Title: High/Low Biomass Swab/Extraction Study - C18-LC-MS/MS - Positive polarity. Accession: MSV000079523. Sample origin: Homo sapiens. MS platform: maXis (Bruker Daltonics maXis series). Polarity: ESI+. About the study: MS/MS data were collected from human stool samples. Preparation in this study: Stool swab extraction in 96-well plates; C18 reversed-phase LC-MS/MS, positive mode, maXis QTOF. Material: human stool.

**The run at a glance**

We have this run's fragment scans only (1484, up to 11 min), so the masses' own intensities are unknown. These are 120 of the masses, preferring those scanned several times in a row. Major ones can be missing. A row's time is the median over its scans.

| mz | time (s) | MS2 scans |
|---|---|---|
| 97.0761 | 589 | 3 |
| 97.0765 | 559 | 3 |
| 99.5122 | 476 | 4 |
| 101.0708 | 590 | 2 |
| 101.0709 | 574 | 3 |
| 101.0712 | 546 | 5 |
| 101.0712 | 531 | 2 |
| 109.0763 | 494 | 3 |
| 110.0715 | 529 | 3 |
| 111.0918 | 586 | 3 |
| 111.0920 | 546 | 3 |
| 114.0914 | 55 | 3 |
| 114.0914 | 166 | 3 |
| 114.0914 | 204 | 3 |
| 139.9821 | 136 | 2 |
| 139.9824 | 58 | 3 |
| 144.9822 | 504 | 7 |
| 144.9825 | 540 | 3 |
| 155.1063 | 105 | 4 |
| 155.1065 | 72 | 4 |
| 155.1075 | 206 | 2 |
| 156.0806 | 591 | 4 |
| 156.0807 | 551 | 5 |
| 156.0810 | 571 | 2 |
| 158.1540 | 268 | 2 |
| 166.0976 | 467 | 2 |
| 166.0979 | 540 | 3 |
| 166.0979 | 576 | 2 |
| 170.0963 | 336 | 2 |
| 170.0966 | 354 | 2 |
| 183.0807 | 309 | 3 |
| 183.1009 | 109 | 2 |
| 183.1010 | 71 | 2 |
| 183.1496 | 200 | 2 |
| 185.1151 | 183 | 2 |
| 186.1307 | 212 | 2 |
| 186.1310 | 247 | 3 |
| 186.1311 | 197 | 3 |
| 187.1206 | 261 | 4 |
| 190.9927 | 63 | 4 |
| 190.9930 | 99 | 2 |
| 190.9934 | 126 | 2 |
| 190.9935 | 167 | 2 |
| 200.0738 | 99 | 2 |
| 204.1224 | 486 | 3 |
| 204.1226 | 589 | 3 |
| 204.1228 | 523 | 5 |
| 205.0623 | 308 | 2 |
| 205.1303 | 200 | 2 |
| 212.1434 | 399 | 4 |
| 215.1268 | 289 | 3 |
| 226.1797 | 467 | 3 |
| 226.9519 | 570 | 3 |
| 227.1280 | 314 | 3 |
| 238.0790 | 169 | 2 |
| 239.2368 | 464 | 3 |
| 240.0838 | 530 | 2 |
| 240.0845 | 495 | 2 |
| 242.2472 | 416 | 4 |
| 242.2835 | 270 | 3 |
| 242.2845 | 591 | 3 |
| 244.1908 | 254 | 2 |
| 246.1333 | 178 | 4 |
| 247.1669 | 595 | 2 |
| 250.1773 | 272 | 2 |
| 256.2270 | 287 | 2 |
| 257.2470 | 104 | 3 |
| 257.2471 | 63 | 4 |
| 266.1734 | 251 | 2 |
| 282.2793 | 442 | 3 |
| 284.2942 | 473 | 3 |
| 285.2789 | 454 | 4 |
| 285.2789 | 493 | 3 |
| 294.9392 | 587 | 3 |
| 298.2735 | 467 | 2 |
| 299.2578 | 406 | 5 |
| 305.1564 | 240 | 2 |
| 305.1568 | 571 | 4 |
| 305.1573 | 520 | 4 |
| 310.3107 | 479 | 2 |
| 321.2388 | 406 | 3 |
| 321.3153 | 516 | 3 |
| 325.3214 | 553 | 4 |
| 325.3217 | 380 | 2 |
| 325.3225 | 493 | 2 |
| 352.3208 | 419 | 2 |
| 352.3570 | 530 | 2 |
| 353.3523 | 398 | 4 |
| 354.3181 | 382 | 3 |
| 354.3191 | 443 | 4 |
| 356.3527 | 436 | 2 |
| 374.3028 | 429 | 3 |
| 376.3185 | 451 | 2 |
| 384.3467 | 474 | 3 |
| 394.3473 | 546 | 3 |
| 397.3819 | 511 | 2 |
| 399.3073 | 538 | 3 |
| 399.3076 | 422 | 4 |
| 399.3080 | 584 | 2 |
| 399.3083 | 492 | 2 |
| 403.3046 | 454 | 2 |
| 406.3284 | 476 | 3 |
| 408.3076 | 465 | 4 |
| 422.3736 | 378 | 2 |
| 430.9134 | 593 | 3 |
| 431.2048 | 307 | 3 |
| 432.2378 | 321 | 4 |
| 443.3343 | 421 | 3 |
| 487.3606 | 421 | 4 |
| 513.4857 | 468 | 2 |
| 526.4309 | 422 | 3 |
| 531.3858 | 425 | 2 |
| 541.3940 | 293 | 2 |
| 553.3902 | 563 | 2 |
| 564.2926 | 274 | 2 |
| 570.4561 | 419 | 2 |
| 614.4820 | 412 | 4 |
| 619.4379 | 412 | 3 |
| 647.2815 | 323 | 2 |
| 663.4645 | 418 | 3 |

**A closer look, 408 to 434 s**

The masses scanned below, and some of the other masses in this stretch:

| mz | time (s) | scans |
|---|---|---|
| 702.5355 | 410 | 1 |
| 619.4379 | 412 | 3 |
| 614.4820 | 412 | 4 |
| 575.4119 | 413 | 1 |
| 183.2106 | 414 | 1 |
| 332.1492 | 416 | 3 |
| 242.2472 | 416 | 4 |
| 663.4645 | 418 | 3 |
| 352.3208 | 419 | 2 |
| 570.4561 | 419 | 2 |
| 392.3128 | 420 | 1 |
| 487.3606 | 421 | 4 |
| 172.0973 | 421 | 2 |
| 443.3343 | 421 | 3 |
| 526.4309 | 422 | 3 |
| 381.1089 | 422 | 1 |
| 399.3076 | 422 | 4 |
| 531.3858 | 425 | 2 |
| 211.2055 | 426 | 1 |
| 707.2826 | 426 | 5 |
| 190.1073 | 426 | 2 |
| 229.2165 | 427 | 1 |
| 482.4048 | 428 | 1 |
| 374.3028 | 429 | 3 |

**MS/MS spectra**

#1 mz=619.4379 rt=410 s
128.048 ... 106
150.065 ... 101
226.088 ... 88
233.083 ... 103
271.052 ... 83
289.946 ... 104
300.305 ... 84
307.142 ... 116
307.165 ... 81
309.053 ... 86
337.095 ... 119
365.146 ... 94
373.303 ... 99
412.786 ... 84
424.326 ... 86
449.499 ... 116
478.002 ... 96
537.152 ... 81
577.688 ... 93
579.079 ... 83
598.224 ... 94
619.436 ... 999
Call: Best ion formula, uncertain: C31H64NaO10+. This ion alone may not settle the call.

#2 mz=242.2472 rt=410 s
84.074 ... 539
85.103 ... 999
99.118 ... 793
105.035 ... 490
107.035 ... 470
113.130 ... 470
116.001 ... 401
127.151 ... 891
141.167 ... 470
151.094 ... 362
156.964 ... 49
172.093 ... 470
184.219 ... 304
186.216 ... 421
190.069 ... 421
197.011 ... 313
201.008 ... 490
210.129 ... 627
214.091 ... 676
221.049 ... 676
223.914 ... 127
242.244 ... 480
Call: Best ion formula, uncertain: C15H32NO+. A better scan would help confirm this. Some main peaks are unassigned, so the spectrum may be mixed.

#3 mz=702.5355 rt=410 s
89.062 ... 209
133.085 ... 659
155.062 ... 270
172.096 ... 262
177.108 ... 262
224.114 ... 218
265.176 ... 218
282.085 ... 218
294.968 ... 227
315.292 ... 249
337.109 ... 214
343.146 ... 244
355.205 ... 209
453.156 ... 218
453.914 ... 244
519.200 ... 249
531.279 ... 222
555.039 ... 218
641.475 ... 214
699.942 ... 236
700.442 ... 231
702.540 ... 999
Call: Best ion formula, uncertain: C35H76NO12+. A better scan would help confirm this.

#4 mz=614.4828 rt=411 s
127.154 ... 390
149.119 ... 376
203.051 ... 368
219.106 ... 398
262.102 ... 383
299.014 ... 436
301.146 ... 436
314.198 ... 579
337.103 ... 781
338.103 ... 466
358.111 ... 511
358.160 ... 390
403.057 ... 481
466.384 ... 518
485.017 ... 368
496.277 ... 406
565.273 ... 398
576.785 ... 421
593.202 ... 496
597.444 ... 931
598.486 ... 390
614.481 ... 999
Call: Composition C31H68NO10+; not identified further. A better scan would help confirm this. Some main peaks are unassigned, so the spectrum may be mixed.

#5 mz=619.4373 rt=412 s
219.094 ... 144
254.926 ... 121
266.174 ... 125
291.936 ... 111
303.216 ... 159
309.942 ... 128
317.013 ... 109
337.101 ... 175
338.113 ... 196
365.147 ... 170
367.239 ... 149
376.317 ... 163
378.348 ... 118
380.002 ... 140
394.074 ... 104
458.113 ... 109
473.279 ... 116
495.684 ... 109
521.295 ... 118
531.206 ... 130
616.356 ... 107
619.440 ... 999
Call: Composition C31H64NaO10+; not identified further. This ion alone may not settle the call. Some main peaks are unassigned, so the spectrum may be mixed.

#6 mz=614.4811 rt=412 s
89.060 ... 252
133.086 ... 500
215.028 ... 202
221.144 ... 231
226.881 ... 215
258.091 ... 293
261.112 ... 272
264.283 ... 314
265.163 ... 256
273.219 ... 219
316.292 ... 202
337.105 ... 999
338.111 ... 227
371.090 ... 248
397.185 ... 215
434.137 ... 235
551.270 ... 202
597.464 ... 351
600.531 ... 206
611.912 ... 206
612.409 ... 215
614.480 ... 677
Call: Composition C31H68NO10+; not identified further. A better scan would help confirm this.

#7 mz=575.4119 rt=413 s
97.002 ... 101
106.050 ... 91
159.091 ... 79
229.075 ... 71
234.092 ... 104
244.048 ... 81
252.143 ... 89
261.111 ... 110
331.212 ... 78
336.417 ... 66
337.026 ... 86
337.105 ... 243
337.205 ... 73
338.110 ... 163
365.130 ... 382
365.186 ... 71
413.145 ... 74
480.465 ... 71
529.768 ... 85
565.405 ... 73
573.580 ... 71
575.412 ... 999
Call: Composition C29H60NaO9+; not identified further. This ion alone may not settle the call.

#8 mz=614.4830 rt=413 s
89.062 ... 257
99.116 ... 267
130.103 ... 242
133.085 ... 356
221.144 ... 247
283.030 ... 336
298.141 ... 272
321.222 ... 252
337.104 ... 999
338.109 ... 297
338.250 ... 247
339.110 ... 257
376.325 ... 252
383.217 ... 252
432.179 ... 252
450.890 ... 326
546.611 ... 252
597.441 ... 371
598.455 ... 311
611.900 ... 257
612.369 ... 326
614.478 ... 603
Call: Composition C31H68NO10+; not identified further. A better scan would help confirm this. Some main peaks are unassigned, so the spectrum may be mixed.

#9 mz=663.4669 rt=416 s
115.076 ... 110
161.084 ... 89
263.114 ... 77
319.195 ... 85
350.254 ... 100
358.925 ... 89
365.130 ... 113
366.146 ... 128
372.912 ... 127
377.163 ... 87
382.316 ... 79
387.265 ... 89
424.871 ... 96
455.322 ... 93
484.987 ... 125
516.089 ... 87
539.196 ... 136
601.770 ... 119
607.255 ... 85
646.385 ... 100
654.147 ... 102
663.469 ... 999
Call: Best ion formula, uncertain: C33H68NaO11+. This ion alone may not settle the call.

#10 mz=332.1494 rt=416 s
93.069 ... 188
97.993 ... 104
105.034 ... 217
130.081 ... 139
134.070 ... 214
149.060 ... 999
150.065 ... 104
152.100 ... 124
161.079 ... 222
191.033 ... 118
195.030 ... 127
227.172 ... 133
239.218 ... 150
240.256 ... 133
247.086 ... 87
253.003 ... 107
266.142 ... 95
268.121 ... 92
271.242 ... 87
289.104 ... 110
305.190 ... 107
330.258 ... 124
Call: Best ion formula, uncertain: C18H22NO5+. A better scan would help confirm this.

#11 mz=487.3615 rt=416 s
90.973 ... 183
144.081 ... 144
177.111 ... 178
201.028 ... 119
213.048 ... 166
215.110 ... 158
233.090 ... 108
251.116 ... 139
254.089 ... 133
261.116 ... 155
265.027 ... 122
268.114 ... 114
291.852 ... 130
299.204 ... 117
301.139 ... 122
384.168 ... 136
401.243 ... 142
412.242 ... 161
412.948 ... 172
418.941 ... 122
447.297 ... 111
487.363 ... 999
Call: Best ion formula, uncertain: C25H52NaO7+. This ion alone may not settle the call. Some main peaks are unassigned, so the spectrum may be mixed.

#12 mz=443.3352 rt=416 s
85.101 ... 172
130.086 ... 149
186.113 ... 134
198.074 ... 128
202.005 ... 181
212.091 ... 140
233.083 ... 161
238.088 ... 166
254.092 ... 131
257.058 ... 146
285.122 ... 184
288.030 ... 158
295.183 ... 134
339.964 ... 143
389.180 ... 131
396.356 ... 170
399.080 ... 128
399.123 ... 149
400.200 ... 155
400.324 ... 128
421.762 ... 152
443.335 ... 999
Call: Best ion formula, uncertain: C23H48NaO6+. This ion alone may not settle the call. Some main peaks are unassigned, so the spectrum may be mixed.

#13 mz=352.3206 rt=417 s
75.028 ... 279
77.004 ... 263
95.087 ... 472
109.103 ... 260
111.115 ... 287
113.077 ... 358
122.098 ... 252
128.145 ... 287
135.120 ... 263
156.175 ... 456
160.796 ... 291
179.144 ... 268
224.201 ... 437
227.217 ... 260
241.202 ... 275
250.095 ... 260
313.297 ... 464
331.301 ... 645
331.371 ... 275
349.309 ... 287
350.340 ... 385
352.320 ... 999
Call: Best ion formula, uncertain: C22H42NO2+. A better scan would help confirm this. Some main peaks are unassigned, so the spectrum may be mixed.

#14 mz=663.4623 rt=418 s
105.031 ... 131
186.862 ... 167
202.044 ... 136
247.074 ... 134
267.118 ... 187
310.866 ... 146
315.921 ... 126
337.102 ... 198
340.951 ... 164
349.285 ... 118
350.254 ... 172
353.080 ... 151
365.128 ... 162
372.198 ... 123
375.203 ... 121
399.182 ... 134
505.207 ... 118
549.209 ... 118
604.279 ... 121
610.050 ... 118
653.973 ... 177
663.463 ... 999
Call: Best ion formula, uncertain: C33H68NaO11+. This ion alone may not settle the call.

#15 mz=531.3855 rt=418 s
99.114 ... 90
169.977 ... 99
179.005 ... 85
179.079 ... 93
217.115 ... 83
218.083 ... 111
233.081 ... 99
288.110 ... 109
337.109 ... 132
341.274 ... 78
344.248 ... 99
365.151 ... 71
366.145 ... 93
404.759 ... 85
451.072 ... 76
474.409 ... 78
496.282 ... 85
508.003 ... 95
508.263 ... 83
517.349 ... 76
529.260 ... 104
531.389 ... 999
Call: Best ion formula, uncertain: C27H56NaO8+. This ion alone may not settle the call.

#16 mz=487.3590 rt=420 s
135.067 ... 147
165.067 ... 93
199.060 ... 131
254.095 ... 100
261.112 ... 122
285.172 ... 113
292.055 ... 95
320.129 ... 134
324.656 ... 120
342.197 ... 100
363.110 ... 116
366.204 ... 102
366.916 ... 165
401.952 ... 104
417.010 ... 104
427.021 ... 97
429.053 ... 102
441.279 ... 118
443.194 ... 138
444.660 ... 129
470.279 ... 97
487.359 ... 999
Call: Best ion formula, uncertain: C25H52NaO7+. This ion alone may not settle the call. Some main peaks are unassigned, so the spectrum may be mixed.

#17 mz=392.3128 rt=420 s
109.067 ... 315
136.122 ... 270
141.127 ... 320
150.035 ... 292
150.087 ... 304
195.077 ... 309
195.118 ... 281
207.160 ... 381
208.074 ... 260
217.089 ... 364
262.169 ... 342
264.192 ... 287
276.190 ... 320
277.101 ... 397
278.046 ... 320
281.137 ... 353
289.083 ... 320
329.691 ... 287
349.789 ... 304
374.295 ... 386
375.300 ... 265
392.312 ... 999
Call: Composition C22H43NNaO3+; not identified further. This ion alone may not settle the call. Some main peaks are unassigned, so the spectrum may be mixed.

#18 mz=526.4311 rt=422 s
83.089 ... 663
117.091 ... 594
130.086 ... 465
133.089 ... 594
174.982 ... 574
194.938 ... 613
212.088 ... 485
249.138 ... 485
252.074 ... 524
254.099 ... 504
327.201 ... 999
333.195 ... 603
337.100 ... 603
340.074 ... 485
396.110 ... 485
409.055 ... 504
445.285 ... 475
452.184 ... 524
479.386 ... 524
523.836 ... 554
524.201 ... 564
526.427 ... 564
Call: Best ion formula, uncertain: C27H60NO8+. A better scan would help confirm this. Some main peaks are unassigned, so the spectrum may be mixed.

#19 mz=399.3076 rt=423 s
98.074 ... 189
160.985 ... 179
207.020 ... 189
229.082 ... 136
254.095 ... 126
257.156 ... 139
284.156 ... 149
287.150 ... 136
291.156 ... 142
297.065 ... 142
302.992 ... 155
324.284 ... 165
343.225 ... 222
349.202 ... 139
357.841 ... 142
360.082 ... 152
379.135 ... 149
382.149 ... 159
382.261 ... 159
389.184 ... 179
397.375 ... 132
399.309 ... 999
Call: Composition C21H44NaO5+; not identified further. This ion alone may not settle the call. Some main peaks are unassigned, so the spectrum may be mixed.

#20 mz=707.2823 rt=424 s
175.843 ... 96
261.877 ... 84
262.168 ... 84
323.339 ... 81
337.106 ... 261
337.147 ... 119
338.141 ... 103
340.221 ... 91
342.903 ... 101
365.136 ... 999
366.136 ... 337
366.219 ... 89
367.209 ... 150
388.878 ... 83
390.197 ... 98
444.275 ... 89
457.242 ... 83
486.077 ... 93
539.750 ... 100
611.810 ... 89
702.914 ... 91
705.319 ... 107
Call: Tentatively Di(propylene glycol) dibenzoate, CC(COCC(C)OC(=O)c1ccccc1)OC(=O)c1ccccc1 or a related isomer (C20H22O5, [2M+Na]+). This ion alone may not settle the call. (p = 0.59)

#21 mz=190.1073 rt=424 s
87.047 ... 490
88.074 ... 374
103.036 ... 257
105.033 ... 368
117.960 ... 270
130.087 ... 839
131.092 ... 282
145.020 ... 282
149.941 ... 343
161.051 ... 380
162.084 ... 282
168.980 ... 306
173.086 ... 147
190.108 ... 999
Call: Best ion formula, uncertain: C8H16NO4+.

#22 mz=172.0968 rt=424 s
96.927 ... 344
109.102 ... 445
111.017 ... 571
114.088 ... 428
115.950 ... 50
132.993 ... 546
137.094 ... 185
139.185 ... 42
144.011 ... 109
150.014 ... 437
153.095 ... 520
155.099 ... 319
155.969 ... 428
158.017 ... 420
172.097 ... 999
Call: Best ion formula, uncertain: C8H14NO3+. A better scan would help confirm this. Some main peaks are unassigned, so the spectrum may be mixed.

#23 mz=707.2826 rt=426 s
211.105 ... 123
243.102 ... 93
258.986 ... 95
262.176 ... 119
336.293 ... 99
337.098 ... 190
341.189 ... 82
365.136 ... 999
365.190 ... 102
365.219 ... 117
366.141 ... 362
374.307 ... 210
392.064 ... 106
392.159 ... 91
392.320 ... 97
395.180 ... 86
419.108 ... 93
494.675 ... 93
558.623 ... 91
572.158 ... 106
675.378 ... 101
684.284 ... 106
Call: Tentatively Di(propylene glycol) dibenzoate, CC(COCC(C)OC(=O)c1ccccc1)OC(=O)c1ccccc1 or a related isomer (C20H22O5, [2M+Na]+). This ion alone may not settle the call. (p = 0.62).
Peak formulas, by exact mass:
- 419.108 C22H20NaO7+
- 365.219 C17H33O8+
- 243.102 C15H15O3+

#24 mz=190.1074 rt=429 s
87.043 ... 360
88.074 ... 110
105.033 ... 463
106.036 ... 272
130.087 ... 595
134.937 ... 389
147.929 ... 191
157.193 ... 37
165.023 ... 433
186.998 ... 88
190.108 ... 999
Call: Best ion formula, uncertain: C8H16NO4+. (p = 0.65).
Peak formulas, by exact mass:
- 190.108 precursor
- 130.087 C6H12NO2+
- 105.033 C7H5O+
- 88.074 C4H10NO+
- 87.043 C4H7O2+

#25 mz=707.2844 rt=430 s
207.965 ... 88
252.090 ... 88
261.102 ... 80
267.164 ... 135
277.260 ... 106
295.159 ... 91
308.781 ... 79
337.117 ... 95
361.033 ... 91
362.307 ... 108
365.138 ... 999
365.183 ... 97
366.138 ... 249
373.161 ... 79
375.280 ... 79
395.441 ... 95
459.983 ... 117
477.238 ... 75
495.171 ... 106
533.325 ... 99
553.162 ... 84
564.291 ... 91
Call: Tentatively Di(propylene glycol) dibenzoate, CC(COCC(C)OC(=O)c1ccccc1)OC(=O)c1ccccc1 or a related isomer (C20H22O5, [2M+Na]+). This ion alone may not settle the call. (p = 0.63).
Peak formulas, by exact mass:
- 365.183 C16H29O9+
- 337.117 C22H18NaO2+

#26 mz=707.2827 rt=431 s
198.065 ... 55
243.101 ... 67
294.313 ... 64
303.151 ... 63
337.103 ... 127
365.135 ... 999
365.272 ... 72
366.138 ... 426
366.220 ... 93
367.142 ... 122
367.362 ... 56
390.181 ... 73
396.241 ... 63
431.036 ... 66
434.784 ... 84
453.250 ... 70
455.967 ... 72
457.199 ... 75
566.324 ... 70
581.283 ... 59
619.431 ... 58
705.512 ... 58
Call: Tentatively Di(propylene glycol) dibenzoate, CC(COCC(C)OC(=O)c1ccccc1)OC(=O)c1ccccc1 or a related isomer (C20H22O5, [2M+Na]+). This ion alone may not settle the call. (p = 0.69)

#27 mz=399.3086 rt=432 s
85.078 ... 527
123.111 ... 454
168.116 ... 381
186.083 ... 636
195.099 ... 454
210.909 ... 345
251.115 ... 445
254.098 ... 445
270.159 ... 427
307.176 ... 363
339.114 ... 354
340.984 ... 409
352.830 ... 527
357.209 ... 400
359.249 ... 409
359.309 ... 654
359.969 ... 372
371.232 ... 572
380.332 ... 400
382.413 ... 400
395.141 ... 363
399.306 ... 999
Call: Best ion formula, uncertain: C21H44NaO5+. This ion alone may not settle the call. Some main peaks are unassigned, so the spectrum may be mixed.

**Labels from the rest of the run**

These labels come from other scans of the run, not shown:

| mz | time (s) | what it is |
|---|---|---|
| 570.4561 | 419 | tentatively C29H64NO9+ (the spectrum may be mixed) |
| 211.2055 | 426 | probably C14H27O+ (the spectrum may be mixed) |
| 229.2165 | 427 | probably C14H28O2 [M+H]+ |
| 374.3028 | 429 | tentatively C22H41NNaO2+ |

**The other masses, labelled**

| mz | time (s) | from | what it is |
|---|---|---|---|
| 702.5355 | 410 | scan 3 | tentatively C35H76NO12+ |
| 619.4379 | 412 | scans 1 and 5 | tentatively C31H64NaO10+, in a PEG-type series, so probably a contaminant |
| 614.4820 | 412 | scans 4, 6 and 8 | probably C31H68NO10+ (the spectrum may be mixed) |
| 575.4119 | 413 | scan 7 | probably C29H60NaO9+, in a PEG-type series, so probably a contaminant |
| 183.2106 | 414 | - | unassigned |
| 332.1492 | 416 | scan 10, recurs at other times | tentatively C18H22NO5+ (perhaps background, or a peak's tail) |
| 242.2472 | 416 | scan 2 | tentatively C15H32NO+ (the spectrum may be mixed) |
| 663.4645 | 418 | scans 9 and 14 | tentatively C33H68NaO11+, in a PEG-type series, so probably a contaminant |
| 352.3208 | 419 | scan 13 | tentatively C22H42NO2+ (the spectrum may be mixed) |
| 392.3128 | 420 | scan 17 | probably C22H43NNaO3+ (the spectrum may be mixed) |
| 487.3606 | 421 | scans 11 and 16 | tentatively C25H52NaO7+ (the spectrum may be mixed), in a PEG-type series, so probably a contaminant |
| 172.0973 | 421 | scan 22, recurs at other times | tentatively C8H14NO3+ (the spectrum may be mixed) (perhaps background, or a peak's tail) |
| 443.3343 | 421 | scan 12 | tentatively C23H48NaO6+ (the spectrum may be mixed), in a PEG-type series, so probably a contaminant |
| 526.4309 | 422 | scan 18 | tentatively C27H60NO8+ (the spectrum may be mixed) |
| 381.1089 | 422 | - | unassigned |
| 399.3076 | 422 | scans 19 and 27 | probably C21H44NaO5+ (the spectrum may be mixed), in a PEG-type series, so probably a contaminant |
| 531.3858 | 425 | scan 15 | tentatively C27H56NaO8+, in a PEG-type series, so probably a contaminant |
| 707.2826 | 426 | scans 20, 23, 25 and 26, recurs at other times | tentatively Di(propylene glycol) dibenzoate or an isomer, C20H22O5 [2M+Na]+, usually a lab contaminant (perhaps background, or a peak's tail) |
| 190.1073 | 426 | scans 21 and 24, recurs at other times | tentatively C8H16NO4+ (perhaps background, or a peak's tail) |
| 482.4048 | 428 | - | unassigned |